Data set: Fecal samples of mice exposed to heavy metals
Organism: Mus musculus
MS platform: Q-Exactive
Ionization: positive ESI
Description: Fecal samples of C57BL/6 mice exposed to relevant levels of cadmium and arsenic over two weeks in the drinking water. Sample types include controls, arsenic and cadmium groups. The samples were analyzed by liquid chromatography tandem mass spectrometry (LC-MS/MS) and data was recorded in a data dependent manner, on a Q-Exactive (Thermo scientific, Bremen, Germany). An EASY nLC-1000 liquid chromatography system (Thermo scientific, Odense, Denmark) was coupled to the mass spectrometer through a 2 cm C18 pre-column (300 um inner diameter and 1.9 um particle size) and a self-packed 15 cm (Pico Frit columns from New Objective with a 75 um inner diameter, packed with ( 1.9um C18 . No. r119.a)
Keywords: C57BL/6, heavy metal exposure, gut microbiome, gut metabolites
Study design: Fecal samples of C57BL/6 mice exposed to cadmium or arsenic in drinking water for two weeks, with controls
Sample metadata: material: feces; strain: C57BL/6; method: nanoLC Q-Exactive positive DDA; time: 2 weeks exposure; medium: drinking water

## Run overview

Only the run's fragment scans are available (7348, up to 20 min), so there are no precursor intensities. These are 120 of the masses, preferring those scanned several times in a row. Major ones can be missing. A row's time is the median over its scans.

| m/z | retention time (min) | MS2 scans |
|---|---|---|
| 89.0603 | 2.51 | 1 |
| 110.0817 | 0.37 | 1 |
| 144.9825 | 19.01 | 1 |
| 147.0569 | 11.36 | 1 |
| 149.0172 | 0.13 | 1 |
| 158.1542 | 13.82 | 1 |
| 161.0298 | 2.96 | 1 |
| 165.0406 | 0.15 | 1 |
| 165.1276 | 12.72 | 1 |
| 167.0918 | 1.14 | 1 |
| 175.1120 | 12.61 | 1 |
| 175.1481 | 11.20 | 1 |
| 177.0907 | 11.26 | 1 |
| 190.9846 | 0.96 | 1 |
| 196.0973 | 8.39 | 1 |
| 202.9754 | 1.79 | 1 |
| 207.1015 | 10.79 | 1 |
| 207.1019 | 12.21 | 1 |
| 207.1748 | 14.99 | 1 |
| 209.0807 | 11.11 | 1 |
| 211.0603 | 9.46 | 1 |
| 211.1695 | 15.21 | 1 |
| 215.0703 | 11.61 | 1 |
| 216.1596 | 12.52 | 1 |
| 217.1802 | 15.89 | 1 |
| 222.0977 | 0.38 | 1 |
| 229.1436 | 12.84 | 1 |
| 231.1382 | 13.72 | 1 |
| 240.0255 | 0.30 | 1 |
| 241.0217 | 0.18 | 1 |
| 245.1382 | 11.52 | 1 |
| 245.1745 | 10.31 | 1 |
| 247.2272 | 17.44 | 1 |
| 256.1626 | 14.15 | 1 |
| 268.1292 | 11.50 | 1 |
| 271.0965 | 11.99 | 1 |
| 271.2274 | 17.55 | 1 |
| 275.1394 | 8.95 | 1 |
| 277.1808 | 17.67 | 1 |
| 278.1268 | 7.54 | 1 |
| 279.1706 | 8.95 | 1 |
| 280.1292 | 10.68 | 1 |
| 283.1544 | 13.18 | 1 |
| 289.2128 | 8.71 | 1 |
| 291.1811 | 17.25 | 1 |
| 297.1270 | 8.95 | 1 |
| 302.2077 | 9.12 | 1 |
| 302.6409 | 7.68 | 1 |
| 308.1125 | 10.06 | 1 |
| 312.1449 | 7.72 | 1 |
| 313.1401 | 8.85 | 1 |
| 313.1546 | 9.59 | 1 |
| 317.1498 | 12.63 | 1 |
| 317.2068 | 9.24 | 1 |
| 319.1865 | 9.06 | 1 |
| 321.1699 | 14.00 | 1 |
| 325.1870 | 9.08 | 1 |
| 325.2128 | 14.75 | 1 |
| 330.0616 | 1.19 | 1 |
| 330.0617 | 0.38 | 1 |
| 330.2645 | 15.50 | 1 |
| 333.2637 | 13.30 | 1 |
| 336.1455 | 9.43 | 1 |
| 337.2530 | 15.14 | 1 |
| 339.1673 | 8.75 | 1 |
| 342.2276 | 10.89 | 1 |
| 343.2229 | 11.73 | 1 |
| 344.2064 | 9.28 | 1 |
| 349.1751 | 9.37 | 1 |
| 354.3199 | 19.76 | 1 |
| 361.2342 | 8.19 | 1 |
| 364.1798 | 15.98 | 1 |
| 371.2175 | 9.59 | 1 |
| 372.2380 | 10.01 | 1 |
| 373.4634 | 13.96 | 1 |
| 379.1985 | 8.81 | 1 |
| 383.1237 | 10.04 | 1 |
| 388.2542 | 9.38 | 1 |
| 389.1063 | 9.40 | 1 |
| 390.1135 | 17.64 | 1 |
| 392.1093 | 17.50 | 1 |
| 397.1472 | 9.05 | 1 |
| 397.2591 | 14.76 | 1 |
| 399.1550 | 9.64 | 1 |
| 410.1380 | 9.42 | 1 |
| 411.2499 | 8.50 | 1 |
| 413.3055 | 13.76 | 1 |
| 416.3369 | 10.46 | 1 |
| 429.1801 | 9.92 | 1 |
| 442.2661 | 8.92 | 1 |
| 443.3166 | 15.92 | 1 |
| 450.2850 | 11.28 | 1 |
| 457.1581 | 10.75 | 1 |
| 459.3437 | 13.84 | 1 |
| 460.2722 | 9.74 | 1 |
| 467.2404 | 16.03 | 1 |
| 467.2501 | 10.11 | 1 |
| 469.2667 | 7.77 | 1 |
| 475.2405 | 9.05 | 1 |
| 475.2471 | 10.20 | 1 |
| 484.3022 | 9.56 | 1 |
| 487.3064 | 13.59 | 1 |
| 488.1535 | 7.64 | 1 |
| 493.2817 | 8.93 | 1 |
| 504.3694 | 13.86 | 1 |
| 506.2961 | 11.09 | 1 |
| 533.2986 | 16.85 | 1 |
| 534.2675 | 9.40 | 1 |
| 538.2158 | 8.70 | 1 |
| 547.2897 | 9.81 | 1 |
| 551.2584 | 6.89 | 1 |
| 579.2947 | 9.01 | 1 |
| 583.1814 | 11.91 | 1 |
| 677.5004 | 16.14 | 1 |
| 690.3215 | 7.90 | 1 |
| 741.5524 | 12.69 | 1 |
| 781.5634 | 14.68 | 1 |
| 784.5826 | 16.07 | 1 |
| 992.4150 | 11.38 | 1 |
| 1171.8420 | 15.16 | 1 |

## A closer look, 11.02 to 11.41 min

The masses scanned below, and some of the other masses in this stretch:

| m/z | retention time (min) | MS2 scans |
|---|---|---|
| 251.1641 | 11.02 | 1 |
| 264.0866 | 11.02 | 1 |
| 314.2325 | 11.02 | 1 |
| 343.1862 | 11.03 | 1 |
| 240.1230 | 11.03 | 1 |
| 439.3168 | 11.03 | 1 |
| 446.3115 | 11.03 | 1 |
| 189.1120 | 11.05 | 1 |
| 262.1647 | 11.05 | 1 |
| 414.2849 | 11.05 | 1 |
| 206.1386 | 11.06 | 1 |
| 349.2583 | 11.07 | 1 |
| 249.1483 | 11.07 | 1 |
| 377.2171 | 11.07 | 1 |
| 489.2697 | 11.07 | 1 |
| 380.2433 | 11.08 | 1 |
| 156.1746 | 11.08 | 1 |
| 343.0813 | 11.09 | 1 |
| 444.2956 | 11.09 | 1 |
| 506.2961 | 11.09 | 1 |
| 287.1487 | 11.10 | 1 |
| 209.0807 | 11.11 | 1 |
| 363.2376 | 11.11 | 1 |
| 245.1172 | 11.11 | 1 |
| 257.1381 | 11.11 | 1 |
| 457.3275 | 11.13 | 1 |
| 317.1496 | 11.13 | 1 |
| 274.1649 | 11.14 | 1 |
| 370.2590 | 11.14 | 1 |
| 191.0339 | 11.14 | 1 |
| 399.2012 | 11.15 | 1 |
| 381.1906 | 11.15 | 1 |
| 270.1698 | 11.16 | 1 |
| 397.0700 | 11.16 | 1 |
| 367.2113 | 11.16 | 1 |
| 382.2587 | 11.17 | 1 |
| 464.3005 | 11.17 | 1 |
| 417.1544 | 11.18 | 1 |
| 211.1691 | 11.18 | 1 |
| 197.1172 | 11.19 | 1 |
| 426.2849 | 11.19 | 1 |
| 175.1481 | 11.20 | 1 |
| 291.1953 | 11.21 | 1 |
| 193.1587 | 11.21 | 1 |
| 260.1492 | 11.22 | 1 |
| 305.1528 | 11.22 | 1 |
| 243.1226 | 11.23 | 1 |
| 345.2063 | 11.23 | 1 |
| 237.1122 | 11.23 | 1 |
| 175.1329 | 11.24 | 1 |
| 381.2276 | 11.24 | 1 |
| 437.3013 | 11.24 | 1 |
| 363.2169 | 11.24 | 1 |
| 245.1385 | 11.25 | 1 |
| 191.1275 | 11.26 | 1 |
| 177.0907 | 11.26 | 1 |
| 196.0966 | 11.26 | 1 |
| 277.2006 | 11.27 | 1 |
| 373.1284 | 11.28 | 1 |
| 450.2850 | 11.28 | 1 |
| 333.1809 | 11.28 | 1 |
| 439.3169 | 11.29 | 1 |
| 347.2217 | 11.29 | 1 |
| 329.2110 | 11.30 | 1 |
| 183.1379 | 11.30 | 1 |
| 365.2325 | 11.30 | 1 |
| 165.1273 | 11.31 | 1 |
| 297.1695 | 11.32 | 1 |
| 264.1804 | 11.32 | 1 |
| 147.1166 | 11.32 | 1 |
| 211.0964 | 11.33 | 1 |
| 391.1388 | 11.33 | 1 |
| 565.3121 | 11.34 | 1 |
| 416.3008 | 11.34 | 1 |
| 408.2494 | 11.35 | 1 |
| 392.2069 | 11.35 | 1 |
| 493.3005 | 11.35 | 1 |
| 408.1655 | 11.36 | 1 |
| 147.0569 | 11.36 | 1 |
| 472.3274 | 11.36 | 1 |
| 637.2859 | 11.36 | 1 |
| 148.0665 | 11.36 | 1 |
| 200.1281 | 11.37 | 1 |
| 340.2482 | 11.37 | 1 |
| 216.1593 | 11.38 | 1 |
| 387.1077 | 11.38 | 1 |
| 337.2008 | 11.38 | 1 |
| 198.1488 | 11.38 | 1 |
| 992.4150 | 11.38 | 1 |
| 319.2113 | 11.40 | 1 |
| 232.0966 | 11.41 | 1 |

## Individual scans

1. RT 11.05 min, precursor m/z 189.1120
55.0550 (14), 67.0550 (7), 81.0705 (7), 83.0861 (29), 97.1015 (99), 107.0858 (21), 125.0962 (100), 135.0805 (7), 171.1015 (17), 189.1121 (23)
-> [M+H]+, C9H16O4, O=C(O)CCCCCCCC(=O)O, Azelaic acid [level 2] In shorthand, FA 9:1;O2.
Peaks:
  m/z 55.0550 C4H7+
  m/z 67.0550 C5H7+
  m/z 81.0705 C6H9+
  m/z 83.0861 C6H11+
  m/z 97.1015 C7H13+
  m/z 107.0858 C8H11+
  m/z 125.0962 C8H13O+
  m/z 135.0805 C9H11O+
  m/z 171.1015 C9H15O3+
  m/z 189.1121 C9H17O4+ (precursor)

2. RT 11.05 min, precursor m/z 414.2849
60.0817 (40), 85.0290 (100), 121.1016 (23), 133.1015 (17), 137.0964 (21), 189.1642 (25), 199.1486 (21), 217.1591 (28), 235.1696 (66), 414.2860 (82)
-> Lipid: CAR 15:2;O2 (C22H39NO6, [M+H]+).
Peaks:
  m/z 60.0817 C3H10N+
  m/z 85.0290 C4H5O2+
  m/z 121.1016 C9H13+
  m/z 133.1015 C10H13+
  m/z 137.0964 C9H13O+
  m/z 189.1642 C14H21+
  m/z 199.1486 C15H19+
  m/z 217.1591 C15H21O+
  m/z 235.1696 C15H23O2+
  m/z 414.2860 C22H40NO6+ (precursor)

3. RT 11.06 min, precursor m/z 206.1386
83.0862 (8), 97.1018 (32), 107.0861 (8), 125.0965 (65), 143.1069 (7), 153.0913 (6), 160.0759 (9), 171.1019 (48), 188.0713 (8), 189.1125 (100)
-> Elutes with scan 1, and the two masses fit one molecule, C9H16O4, as [M+H]+ there and [M+NH4]+ here. So this ion is probably C9H20NO4+.
Peaks:
  m/z 83.0862 C6H11+
  m/z 97.1018 C7H13+
  m/z 107.0861 C8H11+
  m/z 125.0965 C8H13O+
  m/z 143.1069 C8H15O2+
  m/z 153.0913 C9H13O2+
  m/z 171.1019 C9H15O3+
  m/z 189.1125 C9H17O4+

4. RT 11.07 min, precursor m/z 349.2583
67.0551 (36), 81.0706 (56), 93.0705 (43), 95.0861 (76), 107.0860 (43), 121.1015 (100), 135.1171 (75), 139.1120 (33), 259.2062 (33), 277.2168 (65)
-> Ion C18H37O6+, likely [M+H]+ of C18H36O6; structure open.
Peaks:
  m/z 67.0551 C5H7+
  m/z 81.0706 C6H9+
  m/z 93.0705 C7H9+
  m/z 95.0861 C7H11+
  m/z 107.0860 C8H11+
  m/z 121.1015 C9H13+
  m/z 135.1171 C10H15+
  m/z 139.1120 C9H15O+
  m/z 259.2062 C18H27O+
  m/z 277.2168 C18H29O2+
Candidates for C18H36O6 [M+H]+, with the chance of each:
  9,10,12,13-Tetrahydroxyoctadecanoic acid, CCCCCC(O)C(O)CC(O)C(O)CCCCCCCC(=O)O (19%)
  O=C(O)CCCCCCCC(O)CCC(O)C(O)CCCCCO (in silico) (5%)
  something else (76%)

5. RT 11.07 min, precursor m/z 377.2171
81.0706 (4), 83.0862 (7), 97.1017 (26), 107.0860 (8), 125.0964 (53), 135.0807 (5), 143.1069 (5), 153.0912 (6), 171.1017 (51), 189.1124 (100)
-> Comes out with scan 1, and together they fit one molecule, C9H16O4, as [M+H]+ there and [2M+H]+ here. That would make the ion C18H33O8+.
Peaks:
  m/z 81.0706 C6H9+
  m/z 83.0862 C6H11+
  m/z 97.1017 C7H13+
  m/z 107.0860 C8H11+
  m/z 125.0964 C8H13O+
  m/z 135.0807 C9H11O+
  m/z 143.1069 C8H15O2+
  m/z 153.0912 C9H13O2+
  m/z 171.1017 C9H15O3+
  m/z 189.1124 C9H17O4+

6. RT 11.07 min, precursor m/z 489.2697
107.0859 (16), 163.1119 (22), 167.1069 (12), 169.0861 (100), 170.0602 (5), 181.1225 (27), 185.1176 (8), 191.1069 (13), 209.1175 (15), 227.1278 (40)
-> Composition C24H41O10+; not identified further.
Peaks:
  m/z 107.0859 C8H11+
  m/z 163.1119 C11H15O+
  m/z 167.1069 C10H15O2+
  m/z 169.0861 C9H13O3+
  m/z 181.1225 C11H17O2+
  m/z 185.1176 C10H17O3+
  m/z 191.1069 C12H15O2+
  m/z 209.1175 C12H17O3+
  m/z 227.1278 C12H19O4+

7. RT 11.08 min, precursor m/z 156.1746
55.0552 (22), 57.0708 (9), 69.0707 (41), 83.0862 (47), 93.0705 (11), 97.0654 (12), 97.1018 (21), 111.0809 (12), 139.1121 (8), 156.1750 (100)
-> Composition C10H22N+; not identified further.
Peaks:
  m/z 55.0552 C4H7+
  m/z 57.0708 C4H9+
  m/z 69.0707 C5H9+
  m/z 83.0862 C6H11+
  m/z 97.1018 C7H13+
  m/z 156.1750 C10H22N+ (precursor)

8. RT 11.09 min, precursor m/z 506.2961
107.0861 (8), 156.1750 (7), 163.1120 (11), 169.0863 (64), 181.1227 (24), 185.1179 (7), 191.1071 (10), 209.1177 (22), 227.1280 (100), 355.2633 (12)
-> Best ion formula, uncertain: C24H44NO10+.
Peaks:
  m/z 107.0861 C8H11+
  m/z 156.1750 C10H22N+
  m/z 163.1120 C11H15O+
  m/z 169.0863 C9H13O3+
  m/z 181.1227 C11H17O2+
  m/z 185.1179 C10H17O3+
  m/z 191.1071 C12H15O2+
  m/z 209.1177 C12H17O3+
  m/z 227.1280 C12H19O4+

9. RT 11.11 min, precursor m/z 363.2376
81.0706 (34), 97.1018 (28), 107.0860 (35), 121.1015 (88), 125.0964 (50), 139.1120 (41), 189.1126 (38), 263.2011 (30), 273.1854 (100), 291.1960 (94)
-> Ion C18H35O7+, likely [M+H]+ of C18H34O7; structure open.
Peaks:
  m/z 81.0706 C6H9+
  m/z 97.1018 C7H13+
  m/z 107.0860 C8H11+
  m/z 121.1015 C9H13+
  m/z 125.0964 C8H13O+
  m/z 139.1120 C9H15O+
  m/z 189.1126 C9H17O4+
  m/z 263.2011 C17H27O2+
  m/z 273.1854 C18H25O2+
  m/z 291.1960 C18H27O3+

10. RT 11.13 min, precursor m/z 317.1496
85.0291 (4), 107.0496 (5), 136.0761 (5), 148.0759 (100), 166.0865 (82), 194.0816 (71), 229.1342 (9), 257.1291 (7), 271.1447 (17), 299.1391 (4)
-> Composition C17H21N2O4+; not identified further.
Peaks:
  m/z 85.0291 C4H5O2+
  m/z 107.0496 C7H7O+
  m/z 136.0761 C8H10NO+
  m/z 148.0759 C9H10NO+
  m/z 166.0865 C9H12NO2+
  m/z 194.0816 C10H12NO3+
  m/z 229.1342 C14H17N2O+
  m/z 257.1291 C15H17N2O2+
  m/z 271.1447 C16H19N2O2+
  m/z 299.1391 C17H19N2O3+

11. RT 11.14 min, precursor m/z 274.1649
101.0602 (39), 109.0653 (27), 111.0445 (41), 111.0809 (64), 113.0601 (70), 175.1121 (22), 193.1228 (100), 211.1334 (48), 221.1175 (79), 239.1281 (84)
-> Composition C13H24NO5+; not identified further.
Peaks:
  m/z 101.0602 C5H9O2+
  m/z 109.0653 C7H9O+
  m/z 111.0445 C6H7O2+
  m/z 111.0809 C7H11O+
  m/z 113.0601 C6H9O2+
  m/z 175.1121 C12H15O+
  m/z 193.1228 C12H17O2+
  m/z 211.1334 C12H19O3+
  m/z 221.1175 C13H17O3+
  m/z 239.1281 C13H19O4+

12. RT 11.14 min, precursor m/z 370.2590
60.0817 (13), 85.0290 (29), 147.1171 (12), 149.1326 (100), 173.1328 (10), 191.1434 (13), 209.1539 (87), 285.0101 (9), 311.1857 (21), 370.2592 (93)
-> Ion C20H36NO5+, likely [M+H]+ of C20H35NO5; structure open.
Peaks:
  m/z 60.0817 C3H10N+
  m/z 85.0290 C4H5O2+
  m/z 147.1171 C11H15+
  m/z 149.1326 C11H17+
  m/z 173.1328 C13H17+
  m/z 191.1434 C13H19O+
  m/z 209.1539 C13H21O2+
  m/z 311.1857 C17H27O5+
  m/z 370.2592 C20H36NO5+ (precursor)

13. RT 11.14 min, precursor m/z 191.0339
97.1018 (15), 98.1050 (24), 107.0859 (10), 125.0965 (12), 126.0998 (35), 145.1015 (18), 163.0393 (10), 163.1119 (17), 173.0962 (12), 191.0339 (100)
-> Best ion formula, uncertain: C10H7O4+. A better scan would help confirm this.

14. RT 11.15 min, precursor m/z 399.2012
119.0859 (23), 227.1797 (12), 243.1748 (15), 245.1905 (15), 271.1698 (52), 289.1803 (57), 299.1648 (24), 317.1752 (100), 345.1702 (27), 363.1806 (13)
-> Ion C20H31O8+, likely [M+H]+ of C20H30O8; structure open.
Peaks:
  m/z 119.0859 C9H11+
  m/z 227.1797 C17H23+
  m/z 243.1748 C17H23O+
  m/z 245.1905 C17H25O+
  m/z 271.1698 C18H23O2+
  m/z 289.1803 C18H25O3+
  m/z 299.1648 C19H23O3+
  m/z 317.1752 C19H25O4+
  m/z 345.1702 C20H25O5+
  m/z 363.1806 C20H27O6+

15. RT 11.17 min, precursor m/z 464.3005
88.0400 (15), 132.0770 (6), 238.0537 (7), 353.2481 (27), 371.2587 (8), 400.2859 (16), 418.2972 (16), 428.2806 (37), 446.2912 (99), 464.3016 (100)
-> Ion C26H42NO6+, likely [M+H]+ of C26H41NO6; structure open.
Peaks:
  m/z 88.0400 C3H6NO2+
  m/z 353.2481 C24H33O2+
  m/z 371.2587 C24H35O3+
  m/z 400.2859 C25H38NO3+
  m/z 418.2972 C25H40NO4+
  m/z 428.2806 C26H38NO4+
  m/z 446.2912 C26H40NO5+
  m/z 464.3016 C26H42NO6+ (precursor)

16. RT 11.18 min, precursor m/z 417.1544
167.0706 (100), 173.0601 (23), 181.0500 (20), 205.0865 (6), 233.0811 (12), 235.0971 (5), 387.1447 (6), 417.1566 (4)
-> Composition C22H25O8+; not identified further. Class: Furanoid lignans.
Peaks:
  m/z 167.0706 C9H11O3+
  m/z 173.0601 C11H9O2+
  m/z 181.0500 C9H9O4+
  m/z 205.0865 C12H13O3+
  m/z 233.0811 C13H13O4+
  m/z 235.0971 C13H15O4+
  m/z 387.1447 C21H23O7+
  m/z 417.1566 C22H25O8+ (precursor)
Candidates for C22H26O9 [M+H-H2O]+, with the chance of each:
  Ciwujiatone, COc1cc(C(=O)C2COC(c3cc(OC)c(O)c(OC)c3)C2CO)cc(OC)c1O (34%)
  something else (66%)

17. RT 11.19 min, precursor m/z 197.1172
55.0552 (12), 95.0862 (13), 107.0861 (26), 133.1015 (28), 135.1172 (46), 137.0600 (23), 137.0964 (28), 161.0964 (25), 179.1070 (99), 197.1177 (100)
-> Tentative: Loliolide (C11H16O3, [M+H]+), OC1CC(C)(C)C2=CC(=O)OC2(C)C1, or a close isomer.
Peaks:
  m/z 95.0862 C7H11+
  m/z 107.0861 C8H11+
  m/z 133.1015 C10H13+
  m/z 135.1172 C10H15+
  m/z 137.0600 C8H9O2+
  m/z 137.0964 C9H13O+
  m/z 161.0964 C11H13O+
  m/z 179.1070 C11H15O2+
  m/z 197.1177 C11H17O3+ (precursor)

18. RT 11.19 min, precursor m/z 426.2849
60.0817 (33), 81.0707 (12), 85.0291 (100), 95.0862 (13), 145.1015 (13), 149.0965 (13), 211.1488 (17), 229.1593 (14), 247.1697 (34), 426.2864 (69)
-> [M+H]+ of CAR 16:3;O2, C23H39NO6 (rule-based lipid annotation).
Peaks:
  m/z 60.0817 C3H10N+
  m/z 81.0707 C6H9+
  m/z 85.0291 C4H5O2+
  m/z 95.0862 C7H11+
  m/z 145.1015 C11H13+
  m/z 149.0965 C10H13O+
  m/z 211.1488 C16H19+
  m/z 229.1593 C16H21O+
  m/z 247.1697 C16H23O2+
  m/z 426.2864 C23H40NO6+ (precursor)

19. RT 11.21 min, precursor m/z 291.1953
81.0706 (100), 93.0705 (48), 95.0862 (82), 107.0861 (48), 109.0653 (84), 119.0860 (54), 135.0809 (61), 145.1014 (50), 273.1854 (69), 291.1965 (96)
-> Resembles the [M+H-H2O]+ spectrum of FA 18:3;O2 (m/z 293.2111); the precursor differs by -H2. Ion formula C18H27O3+. The link is tentative.
Peaks:
  m/z 81.0706 C6H9+
  m/z 93.0705 C7H9+
  m/z 95.0862 C7H11+
  m/z 107.0861 C8H11+
  m/z 109.0653 C7H9O+
  m/z 119.0860 C9H11+
  m/z 135.0809 C9H11O+
  m/z 145.1014 C11H13+
  m/z 273.1854 C18H25O2+
  m/z 291.1965 C18H27O3+ (precursor)

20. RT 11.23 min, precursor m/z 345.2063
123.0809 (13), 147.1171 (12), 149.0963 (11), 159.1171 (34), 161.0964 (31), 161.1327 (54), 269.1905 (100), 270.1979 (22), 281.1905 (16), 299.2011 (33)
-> Composition C21H29O4+; not identified further. Class: Steroids and steroid derivatives.
Peaks:
  m/z 123.0809 C8H11O+
  m/z 147.1171 C11H15+
  m/z 149.0963 C10H13O+
  m/z 159.1171 C12H15+
  m/z 161.0964 C11H13O+
  m/z 161.1327 C12H17+
  m/z 269.1905 C19H25O+
  m/z 270.1979 C19H26O+•
  m/z 281.1905 C20H25O+
  m/z 299.2011 C20H27O2+

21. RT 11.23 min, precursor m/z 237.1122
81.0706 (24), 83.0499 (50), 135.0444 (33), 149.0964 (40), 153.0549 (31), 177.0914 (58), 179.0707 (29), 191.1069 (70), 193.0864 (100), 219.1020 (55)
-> Composition C13H17O4+; not identified further.
Peaks:
  m/z 81.0706 C6H9+
  m/z 83.0499 C5H7O+
  m/z 135.0444 C8H7O2+
  m/z 149.0964 C10H13O+
  m/z 153.0549 C8H9O3+
  m/z 177.0914 C11H13O2+
  m/z 179.0707 C10H11O3+
  m/z 191.1069 C12H15O2+
  m/z 193.0864 C11H13O3+
  m/z 219.1020 C13H15O3+

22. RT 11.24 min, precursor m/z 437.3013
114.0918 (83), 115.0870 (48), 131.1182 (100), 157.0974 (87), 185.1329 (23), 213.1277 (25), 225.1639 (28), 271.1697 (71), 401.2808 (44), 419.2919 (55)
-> Ion C24H41N2O5+, likely [M+H]+ of C24H40N2O5; structure open.
Peaks:
  m/z 114.0918 C6H12NO+
  m/z 115.0870 C5H11N2O+
  m/z 131.1182 C6H15N2O+
  m/z 157.0974 C7H13N2O2+
  m/z 185.1329 C14H17+
  m/z 213.1277 C15H17O+
  m/z 225.1639 C17H21+
  m/z 401.2808 C24H37N2O3+
  m/z 419.2919 C24H39N2O4+

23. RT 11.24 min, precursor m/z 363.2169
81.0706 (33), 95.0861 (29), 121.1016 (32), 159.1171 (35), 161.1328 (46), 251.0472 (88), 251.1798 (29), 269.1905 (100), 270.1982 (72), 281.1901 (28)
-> Ion C21H31O5+, likely [M+H]+ of C21H30O5; structure open.
Peaks:
  m/z 81.0706 C6H9+
  m/z 95.0861 C7H11+
  m/z 121.1016 C9H13+
  m/z 159.1171 C12H15+
  m/z 161.1328 C12H17+
  m/z 251.1798 C19H23+
  m/z 269.1905 C19H25O+
  m/z 270.1982 C19H26O+•
  m/z 281.1901 C20H25O+
Candidates for C21H30O5 [M+H]+, with the chance of each:
  5beta-Dihydroaldosterone, CC12CCC(=O)CC1CCC1C2C(O)CC2(C=O)C(C(=O)CO)CCC12 (11%)
  CC12CCC(=O)C=C1CCC1C2C(O)CC2(C)C(C(O)C(=O)O)CCC12 (5%)
  CC1=C2CC(=O)CCC2(C)C2C(O)CC3(C)C(CCC3(O)C(=O)O)C2C1 (4%)
  something else (80%)

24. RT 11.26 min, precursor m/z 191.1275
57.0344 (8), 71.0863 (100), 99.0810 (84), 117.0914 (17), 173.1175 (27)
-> Ion C9H19O4+, likely [M+H]+ of C9H18O4; structure open.
Peaks:
  m/z 57.0344 C3H5O+
  m/z 71.0863 C5H11+
  m/z 99.0810 C6H11O+
  m/z 117.0914 C6H13O2+
  m/z 173.1175 C9H17O3+
Candidates for C9H18O4 [M+H]+, with the chance of each:
  [(2R)-2,3-dihydroxypropyl] hexanoate, CCCCCC(=O)OCC(O)CO (49%)
  something else (51%)

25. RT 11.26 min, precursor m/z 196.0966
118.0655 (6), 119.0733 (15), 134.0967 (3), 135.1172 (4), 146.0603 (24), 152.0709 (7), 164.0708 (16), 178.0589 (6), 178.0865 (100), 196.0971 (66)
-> Ion C10H14NO3+, likely [M+H]+ of C10H13NO3; structure open.
Peaks:
  m/z 118.0655 C8H8N+
  m/z 119.0733 C8H9N+•
  m/z 146.0603 C9H8NO+
  m/z 152.0709 C8H10NO2+
  m/z 164.0708 C9H10NO2+
  m/z 178.0865 C10H12NO2+
  m/z 196.0971 C10H14NO3+ (precursor)
Candidates for C10H13NO3 [M+H]+, with the chance of each:
  methyl 4-(2-hydroxyethylamino)benzoate, COC(=O)c1ccc(NCCO)cc1 (15%)
  something else (85%)

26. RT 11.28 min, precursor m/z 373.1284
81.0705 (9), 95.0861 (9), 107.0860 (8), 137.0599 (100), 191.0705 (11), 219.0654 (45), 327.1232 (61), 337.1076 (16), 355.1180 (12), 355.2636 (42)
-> Composition C20H21O7+; not identified further.
Peaks:
  m/z 81.0705 C6H9+
  m/z 95.0861 C7H11+
  m/z 107.0860 C8H11+
  m/z 137.0599 C8H9O2+
  m/z 191.0705 C11H11O3+
  m/z 219.0654 C12H11O4+
  m/z 327.1232 C19H19O5+
  m/z 337.1076 C20H17O5+
  m/z 355.1180 C20H19O6+

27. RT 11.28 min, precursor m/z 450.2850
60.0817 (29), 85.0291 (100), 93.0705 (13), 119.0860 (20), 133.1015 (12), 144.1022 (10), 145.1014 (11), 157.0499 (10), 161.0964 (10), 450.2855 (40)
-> A weak lead: CAR 18:5;O2, C25H39NO6, [M+H]+.
Peaks:
  m/z 60.0817 C3H10N+
  m/z 85.0291 C4H5O2+
  m/z 93.0705 C7H9+
  m/z 119.0860 C9H11+
  m/z 133.1015 C10H13+
  m/z 144.1022 C7H14NO2+
  m/z 145.1014 C11H13+
  m/z 157.0499 C7H9O4+
  m/z 161.0964 C11H13O+
  m/z 450.2855 C25H40NO6+ (precursor)

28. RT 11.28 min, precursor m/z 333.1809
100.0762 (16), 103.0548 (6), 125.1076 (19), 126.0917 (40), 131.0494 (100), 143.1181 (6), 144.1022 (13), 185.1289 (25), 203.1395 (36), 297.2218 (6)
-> Ion C18H25N2O4+, likely [M+H]+ of C18H24N2O4; structure open.
Peaks:
  m/z 100.0762 C5H10NO+
  m/z 103.0548 C8H7+
  m/z 125.1076 C7H13N2+
  m/z 126.0917 C7H12NO+
  m/z 131.0494 C9H7O+
  m/z 143.1181 C7H15N2O+
  m/z 144.1022 C7H14NO2+
  m/z 185.1289 C9H17N2O2+
  m/z 203.1395 C9H19N2O3+

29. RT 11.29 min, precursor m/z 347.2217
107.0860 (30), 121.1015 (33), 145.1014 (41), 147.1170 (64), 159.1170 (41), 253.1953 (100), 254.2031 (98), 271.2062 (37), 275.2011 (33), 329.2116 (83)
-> Composition C21H31O4+; not identified further.
Peaks:
  m/z 107.0860 C8H11+
  m/z 121.1015 C9H13+
  m/z 145.1014 C11H13+
  m/z 147.1170 C11H15+
  m/z 159.1170 C12H15+
  m/z 253.1953 C19H25+
  m/z 254.2031 C19H26+•
  m/z 271.2062 C19H27O+
  m/z 275.2011 C18H27O2+
  m/z 329.2116 C21H29O3+

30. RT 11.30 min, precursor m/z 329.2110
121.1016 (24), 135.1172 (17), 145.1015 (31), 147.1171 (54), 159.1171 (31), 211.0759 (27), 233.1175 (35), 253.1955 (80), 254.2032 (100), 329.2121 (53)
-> Composition C21H29O3+; not identified further.
Peaks:
  m/z 121.1016 C9H13+
  m/z 135.1172 C10H15+
  m/z 145.1015 C11H13+
  m/z 147.1171 C11H15+
  m/z 159.1171 C12H15+
  m/z 233.1175 C14H17O3+
  m/z 253.1955 C19H25+
  m/z 254.2032 C19H26+•
  m/z 329.2121 C21H29O3+ (precursor)

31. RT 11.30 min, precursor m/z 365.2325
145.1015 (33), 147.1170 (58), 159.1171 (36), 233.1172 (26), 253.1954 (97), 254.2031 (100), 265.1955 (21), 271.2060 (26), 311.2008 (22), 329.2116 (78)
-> Ion C21H33O5+, likely [M+H]+ of C21H32O5; structure open.
Peaks:
  m/z 145.1015 C11H13+
  m/z 147.1170 C11H15+
  m/z 159.1171 C12H15+
  m/z 233.1172 C14H17O3+
  m/z 253.1954 C19H25+
  m/z 254.2031 C19H26+•
  m/z 265.1955 C20H25+
  m/z 271.2060 C19H27O+
  m/z 311.2008 C21H27O2+
  m/z 329.2116 C21H29O3+

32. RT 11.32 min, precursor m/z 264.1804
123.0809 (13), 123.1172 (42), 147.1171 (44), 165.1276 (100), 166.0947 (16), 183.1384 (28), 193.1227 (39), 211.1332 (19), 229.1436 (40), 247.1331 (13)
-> Ion C12H26NO5+, likely [M+NH4]+ of C12H22O5; structure open.
Peaks:
  m/z 123.0809 C8H11O+
  m/z 123.1172 C9H15+
  m/z 147.1171 C11H15+
  m/z 165.1276 C11H17O+
  m/z 183.1384 C11H19O2+
  m/z 193.1227 C12H17O2+
  m/z 211.1332 C12H19O3+
  m/z 229.1436 C12H21O4+

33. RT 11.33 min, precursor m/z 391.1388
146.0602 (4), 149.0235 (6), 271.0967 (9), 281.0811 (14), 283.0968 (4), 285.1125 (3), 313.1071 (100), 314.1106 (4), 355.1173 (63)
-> Ion C20H23O8+, likely [M+H]+ of C20H22O8; structure open.
Peaks:
  m/z 149.0235 C8H5O3+
  m/z 271.0967 C16H15O4+
  m/z 281.0811 C17H13O4+
  m/z 313.1071 C18H17O5+
  m/z 355.1173 C20H19O6+

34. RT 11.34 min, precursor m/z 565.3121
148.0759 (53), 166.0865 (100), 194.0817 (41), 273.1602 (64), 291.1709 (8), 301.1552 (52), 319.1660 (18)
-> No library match. Ranked ion formulas (unconfirmed): C29H45N2O9+ 0.28.

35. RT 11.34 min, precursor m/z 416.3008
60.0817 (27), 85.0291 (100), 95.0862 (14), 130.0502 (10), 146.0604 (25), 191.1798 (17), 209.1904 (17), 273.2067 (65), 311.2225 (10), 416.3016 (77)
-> acylcarnitine; CAR 15:1;O2; C22H41NO6; [M+H]+.
Peaks:
  m/z 60.0817 C3H10N+
  m/z 85.0291 C4H5O2+
  m/z 95.0862 C7H11+
  m/z 130.0502 C5H8NO3+
  m/z 146.0604 C9H8NO+
  m/z 191.1798 C14H23+
  m/z 209.1904 C14H25O+
  m/z 273.2067 C15H29O4+
  m/z 311.2225 C18H31O4+
  m/z 416.3016 C22H42NO6+ (precursor)

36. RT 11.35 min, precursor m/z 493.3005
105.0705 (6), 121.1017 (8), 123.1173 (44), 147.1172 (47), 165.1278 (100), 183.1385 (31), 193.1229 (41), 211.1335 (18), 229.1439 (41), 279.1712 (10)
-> Appears at about the same time as scan 32, and the two masses fit one molecule, C12H22O5, as [M+NH4]+ there and [2M+H]+ here. The ion is then C24H45O10+.
Peaks:
  m/z 105.0705 C8H9+
  m/z 121.1017 C9H13+
  m/z 123.1173 C9H15+
  m/z 147.1172 C11H15+
  m/z 165.1278 C11H17O+
  m/z 183.1385 C11H19O2+
  m/z 193.1229 C12H17O2+
  m/z 211.1335 C12H19O3+
  m/z 229.1439 C12H21O4+

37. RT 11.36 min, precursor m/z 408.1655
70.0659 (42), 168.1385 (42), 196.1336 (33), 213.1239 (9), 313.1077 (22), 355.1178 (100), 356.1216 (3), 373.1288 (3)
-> Elutes with scan 33, and together they fit one molecule, C20H22O8, as [M+H]+ there and [M+NH4]+ here. That would make the ion C20H26NO8+.
Peaks:
  m/z 168.1385 C10H18NO+
  m/z 196.1336 C11H18NO2+
  m/z 313.1077 C18H17O5+
  m/z 355.1178 C20H19O6+

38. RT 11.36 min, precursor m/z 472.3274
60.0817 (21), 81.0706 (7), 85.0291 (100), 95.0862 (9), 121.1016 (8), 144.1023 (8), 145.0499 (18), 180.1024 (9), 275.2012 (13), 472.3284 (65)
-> Ion C25H46NO7+, likely [M+H]+ of C25H45NO7; structure open.
Peaks:
  m/z 60.0817 C3H10N+
  m/z 81.0706 C6H9+
  m/z 85.0291 C4H5O2+
  m/z 95.0862 C7H11+
  m/z 121.1016 C9H13+
  m/z 144.1023 C7H14NO2+
  m/z 145.0499 C6H9O4+
  m/z 180.1024 C10H14NO2+
  m/z 472.3284 C25H46NO7+ (precursor)

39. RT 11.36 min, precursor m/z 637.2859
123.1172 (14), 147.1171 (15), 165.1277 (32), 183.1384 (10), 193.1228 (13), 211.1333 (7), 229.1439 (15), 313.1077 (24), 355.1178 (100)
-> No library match. Ranked ion formulas (unconfirmed): C32H45O13+ 0.59. The first would be C32H44O13 as [M+H]+. Assuming C32H45O13+: assigned ions: 355.1178 C20H19O6+, 313.1077 C18H17O5+, 229.1439 C12H21O4+, 211.1333 C12H19O3+, 193.1228 C12H17O2+, 183.1384 C11H19O2+, 165.1277 C11H17O+, 147.1171 C11H15+, 123.1172 C9H15+.

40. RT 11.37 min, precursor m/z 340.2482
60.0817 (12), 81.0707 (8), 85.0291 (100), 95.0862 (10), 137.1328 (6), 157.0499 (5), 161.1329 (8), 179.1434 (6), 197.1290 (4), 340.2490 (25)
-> Fragments are those of a acylcarnitine. Mass fits CAR 12:2, C19H33NO4, as [M+H]+.
Peaks:
  m/z 60.0817 C3H10N+
  m/z 81.0707 C6H9+
  m/z 85.0291 C4H5O2+
  m/z 95.0862 C7H11+
  m/z 137.1328 C10H17+
  m/z 157.0499 C7H9O4+
  m/z 161.1329 C12H17+
  m/z 179.1434 C12H19O+
  m/z 340.2490 C19H34NO4+ (precursor)

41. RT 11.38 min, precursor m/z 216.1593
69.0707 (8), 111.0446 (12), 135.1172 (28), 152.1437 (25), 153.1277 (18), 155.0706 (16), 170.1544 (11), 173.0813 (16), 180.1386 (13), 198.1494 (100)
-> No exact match. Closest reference: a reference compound, CCCC(C)CC(CN)CC(=O)O ([M+H]+ 188.1645), shifted by +27.9949 (+CO). That gives C11H21NO3 ([M+H]+). The scaffold is a hypothesis.
Peaks:
  m/z 69.0707 C5H9+
  m/z 111.0446 C6H7O2+
  m/z 135.1172 C10H15+
  m/z 152.1437 C10H18N+
  m/z 153.1277 C10H17O+
  m/z 170.1544 C10H20NO+
  m/z 180.1386 C11H18NO+
  m/z 198.1494 C11H20NO2+

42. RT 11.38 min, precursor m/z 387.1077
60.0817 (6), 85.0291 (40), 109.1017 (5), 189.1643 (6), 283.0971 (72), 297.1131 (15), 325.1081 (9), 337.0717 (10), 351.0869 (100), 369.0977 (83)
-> Ion C20H19O8+, likely [M+H]+ of C20H18O8; structure open.
Peaks:
  m/z 85.0291 C4H5O2+
  m/z 109.1017 C8H13+
  m/z 283.0971 C17H15O4+
  m/z 297.1131 C18H17O4+
  m/z 325.1081 C19H17O5+
  m/z 337.0717 C19H13O6+
  m/z 351.0869 C20H15O6+
  m/z 369.0977 C20H17O7+

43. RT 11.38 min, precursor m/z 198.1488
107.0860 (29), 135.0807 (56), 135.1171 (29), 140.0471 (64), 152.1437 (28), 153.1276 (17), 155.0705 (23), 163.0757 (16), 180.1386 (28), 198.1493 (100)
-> Appears at about the same time as scan 41, and the two masses fit one molecule, C11H21NO3, as [M+H]+ there and [M+H-H2O]+ here. That would make the ion C11H20NO2+.
Peaks:
  m/z 107.0860 C8H11+
  m/z 135.0807 C9H11O+
  m/z 135.1171 C10H15+
  m/z 152.1437 C10H18N+
  m/z 153.1276 C10H17O+
  m/z 180.1386 C11H18NO+
  m/z 198.1493 C11H20NO2+ (precursor)
Candidates for C11H19NO2 [M+H]+, with the chance of each:
  azacyclododecane-2,12-dione, O=C1CCCCCCCCCC(=O)N1 (11%)
  something else (89%)

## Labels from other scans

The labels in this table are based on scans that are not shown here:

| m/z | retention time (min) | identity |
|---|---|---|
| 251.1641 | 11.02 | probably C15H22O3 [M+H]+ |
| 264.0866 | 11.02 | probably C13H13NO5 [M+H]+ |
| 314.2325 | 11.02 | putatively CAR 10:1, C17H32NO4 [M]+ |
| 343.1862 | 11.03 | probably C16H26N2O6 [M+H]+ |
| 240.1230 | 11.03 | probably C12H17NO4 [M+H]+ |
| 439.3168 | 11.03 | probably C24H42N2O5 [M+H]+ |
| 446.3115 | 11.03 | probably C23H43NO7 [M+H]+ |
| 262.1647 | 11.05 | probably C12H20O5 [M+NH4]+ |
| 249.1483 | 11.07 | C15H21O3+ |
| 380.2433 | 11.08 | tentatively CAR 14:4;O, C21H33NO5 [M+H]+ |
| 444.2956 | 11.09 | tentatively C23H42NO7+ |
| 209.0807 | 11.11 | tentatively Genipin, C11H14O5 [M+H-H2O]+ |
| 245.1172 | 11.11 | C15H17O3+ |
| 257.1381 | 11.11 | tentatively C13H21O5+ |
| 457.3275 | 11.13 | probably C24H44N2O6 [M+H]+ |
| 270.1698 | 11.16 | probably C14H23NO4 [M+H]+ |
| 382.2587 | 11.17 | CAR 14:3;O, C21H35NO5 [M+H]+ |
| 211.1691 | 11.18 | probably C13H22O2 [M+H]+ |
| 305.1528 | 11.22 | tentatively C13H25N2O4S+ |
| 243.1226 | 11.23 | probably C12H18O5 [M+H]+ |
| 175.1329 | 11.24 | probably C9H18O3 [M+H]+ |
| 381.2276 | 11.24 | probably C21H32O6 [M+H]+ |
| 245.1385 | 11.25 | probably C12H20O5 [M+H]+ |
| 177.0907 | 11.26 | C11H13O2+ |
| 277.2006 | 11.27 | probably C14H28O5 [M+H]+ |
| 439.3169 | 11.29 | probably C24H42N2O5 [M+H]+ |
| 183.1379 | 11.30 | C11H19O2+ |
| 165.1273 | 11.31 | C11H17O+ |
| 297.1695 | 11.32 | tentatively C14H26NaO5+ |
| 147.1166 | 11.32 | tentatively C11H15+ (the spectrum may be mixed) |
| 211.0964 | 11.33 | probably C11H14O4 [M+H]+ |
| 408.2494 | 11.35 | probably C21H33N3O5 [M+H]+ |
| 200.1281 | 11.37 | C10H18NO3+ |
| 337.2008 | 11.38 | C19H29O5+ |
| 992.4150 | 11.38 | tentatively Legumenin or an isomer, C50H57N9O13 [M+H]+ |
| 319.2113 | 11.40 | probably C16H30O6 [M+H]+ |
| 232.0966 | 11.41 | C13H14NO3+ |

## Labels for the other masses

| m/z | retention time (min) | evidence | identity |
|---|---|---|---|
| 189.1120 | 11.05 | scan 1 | putatively Azelaic acid, C9H16O4 [M+H]+ |
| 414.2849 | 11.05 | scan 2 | CAR 15:2;O2, C22H39NO6 [M+H]+ |
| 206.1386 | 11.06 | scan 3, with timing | probably [M+NH4]+ of the molecule that gives 189.1120 (putatively Azelaic acid) |
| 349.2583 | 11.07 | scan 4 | probably C18H36O6 [M+H]+ |
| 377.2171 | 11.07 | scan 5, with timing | probably [2M+H]+ of the molecule that gives 189.1120 (putatively Azelaic acid) |
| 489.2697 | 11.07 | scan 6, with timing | probably [2M+H]+ of the molecule that gives 262.1647 (C12H20O5) |
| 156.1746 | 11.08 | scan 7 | C10H22N+ |
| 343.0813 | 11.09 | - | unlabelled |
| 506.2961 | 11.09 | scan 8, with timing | probably [2M+NH4]+ of the molecule that gives 262.1647 (C12H20O5) |
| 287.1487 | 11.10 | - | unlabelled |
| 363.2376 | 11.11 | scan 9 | probably C18H34O7 [M+H]+ |
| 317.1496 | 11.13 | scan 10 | C17H21N2O4+ |
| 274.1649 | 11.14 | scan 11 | C13H24NO5+ |
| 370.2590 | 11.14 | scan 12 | probably C20H35NO5 [M+H]+ |
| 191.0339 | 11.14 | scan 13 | tentatively C10H7O4+ |
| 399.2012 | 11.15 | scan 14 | probably C20H30O8 [M+H]+ |
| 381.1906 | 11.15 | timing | probably [M+H-H2O]+ of the molecule that gives 399.2012 (C20H30O8) |
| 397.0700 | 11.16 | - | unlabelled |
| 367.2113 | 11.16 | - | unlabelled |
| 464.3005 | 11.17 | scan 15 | probably C26H41NO6 [M+H]+ |
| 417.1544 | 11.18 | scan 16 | C22H25O8+ |
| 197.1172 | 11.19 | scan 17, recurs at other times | tentatively Loliolide or an isomer, C11H16O3 [M+H]+ (perhaps background, or a peak's tail) |
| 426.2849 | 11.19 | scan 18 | CAR 16:3;O2, C23H39NO6 [M+H]+ |
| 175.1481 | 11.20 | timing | probably [M+H-2H2O]+ of the molecule that gives 211.1691 (C13H22O2) |
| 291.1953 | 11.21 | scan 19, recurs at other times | C18H27O3+ (perhaps background, or a peak's tail) |
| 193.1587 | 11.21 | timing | probably [M+H-H2O]+ of the molecule that gives 211.1691 (C13H22O2) |
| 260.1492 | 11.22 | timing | probably [M+NH4]+ of the molecule that gives 243.1226 (C12H18O5) |
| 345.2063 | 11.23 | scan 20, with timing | probably [M+H-2H2O]+ of the molecule that gives 381.2276 (C21H32O6) |
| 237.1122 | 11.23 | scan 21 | C13H17O4+ |
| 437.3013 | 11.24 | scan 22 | probably C24H40N2O5 [M+H]+ |
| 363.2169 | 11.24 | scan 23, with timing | probably [M+H-H2O]+ of the molecule that gives 381.2276 (C21H32O6) |
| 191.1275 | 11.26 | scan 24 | probably C9H18O4 [M+H]+ |
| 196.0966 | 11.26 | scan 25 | probably C10H13NO3 [M+H]+ |
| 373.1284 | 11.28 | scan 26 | C20H21O7+ |
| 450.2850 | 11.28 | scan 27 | tentatively CAR 18:5;O2, C25H39NO6 [M+H]+ |
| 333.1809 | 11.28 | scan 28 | probably C18H24N2O4 [M+H]+ |
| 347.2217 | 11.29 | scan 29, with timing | probably [M+H-H2O]+ of the molecule that gives 365.2325 (C21H32O5) |
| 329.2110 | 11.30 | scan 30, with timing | probably [M+H-2H2O]+ of the molecule that gives 365.2325 (C21H32O5) |
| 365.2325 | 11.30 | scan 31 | probably C21H32O5 [M+H]+ |
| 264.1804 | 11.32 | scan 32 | probably C12H22O5 [M+NH4]+ |
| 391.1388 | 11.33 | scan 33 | probably C20H22O8 [M+H]+ |
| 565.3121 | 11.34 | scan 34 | unlabelled |
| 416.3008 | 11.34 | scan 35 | CAR 15:1;O2, C22H41NO6 [M+H]+ |
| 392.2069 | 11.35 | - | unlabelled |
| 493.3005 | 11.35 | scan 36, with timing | probably [2M+H]+ of the molecule that gives 264.1804 (C12H22O5) |
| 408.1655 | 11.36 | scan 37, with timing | probably [M+NH4]+ of the molecule that gives 391.1388 (C20H22O8) |
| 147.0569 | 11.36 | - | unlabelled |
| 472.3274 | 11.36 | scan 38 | probably C25H45NO7 [M+H]+ |
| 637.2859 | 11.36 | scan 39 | unlabelled |
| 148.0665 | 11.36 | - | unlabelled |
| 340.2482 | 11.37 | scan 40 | CAR 12:2, C19H33NO4 [M+H]+ |
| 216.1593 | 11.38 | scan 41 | probably C11H21NO3 [M+H]+ |
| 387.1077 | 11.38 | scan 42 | probably C20H18O8 [M+H]+ |
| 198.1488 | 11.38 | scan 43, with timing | probably [M+H-H2O]+ of the molecule that gives 216.1593 (C11H21NO3) |

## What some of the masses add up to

- At 11.05 min, 3 masses probably come from one molecule, putatively Azelaic acid (C9H16O4): 189.1120 [M+H]+, 206.1386 [M+NH4]+ and 377.2171 [2M+H]+.
- At 11.05 min, 3 masses probably come from one molecule, C12H20O5: 262.1647 [M+NH4]+, 489.2697 [2M+H]+ and 506.2961 [2M+NH4]+.
- At 11.15 min, 2 masses probably come from one molecule, C20H30O8: 399.2012 [M+H]+ and 381.1906 [M+H-H2O]+.
- At 11.18 min, 3 masses probably come from one molecule, C13H22O2: 211.1691 [M+H]+, 193.1587 [M+H-H2O]+ and 175.1481 [M+H-2H2O]+.
- At 11.23 min, 2 masses probably come from one molecule, C12H18O5: 243.1226 [M+H]+ and 260.1492 [M+NH4]+.
- At 11.24 min, 3 masses probably come from one molecule, C21H32O6: 381.2276 [M+H]+, 363.2169 [M+H-H2O]+ and 345.2063 [M+H-2H2O]+.
- At 11.30 min, 3 masses probably come from one molecule, C21H32O5: 365.2325 [M+H]+, 347.2217 [M+H-H2O]+ and 329.2110 [M+H-2H2O]+.
- At 11.32 min, 2 masses probably come from one molecule, C12H22O5: 264.1804 [M+NH4]+ and 493.3005 [2M+H]+.
- At 11.33 min, 2 masses probably come from one molecule, C20H22O8: 391.1388 [M+H]+ and 408.1655 [M+NH4]+.
- At 11.38 min, 2 masses probably come from one molecule, C11H21NO3: 216.1593 [M+H]+ and 198.1488 [M+H-H2O]+.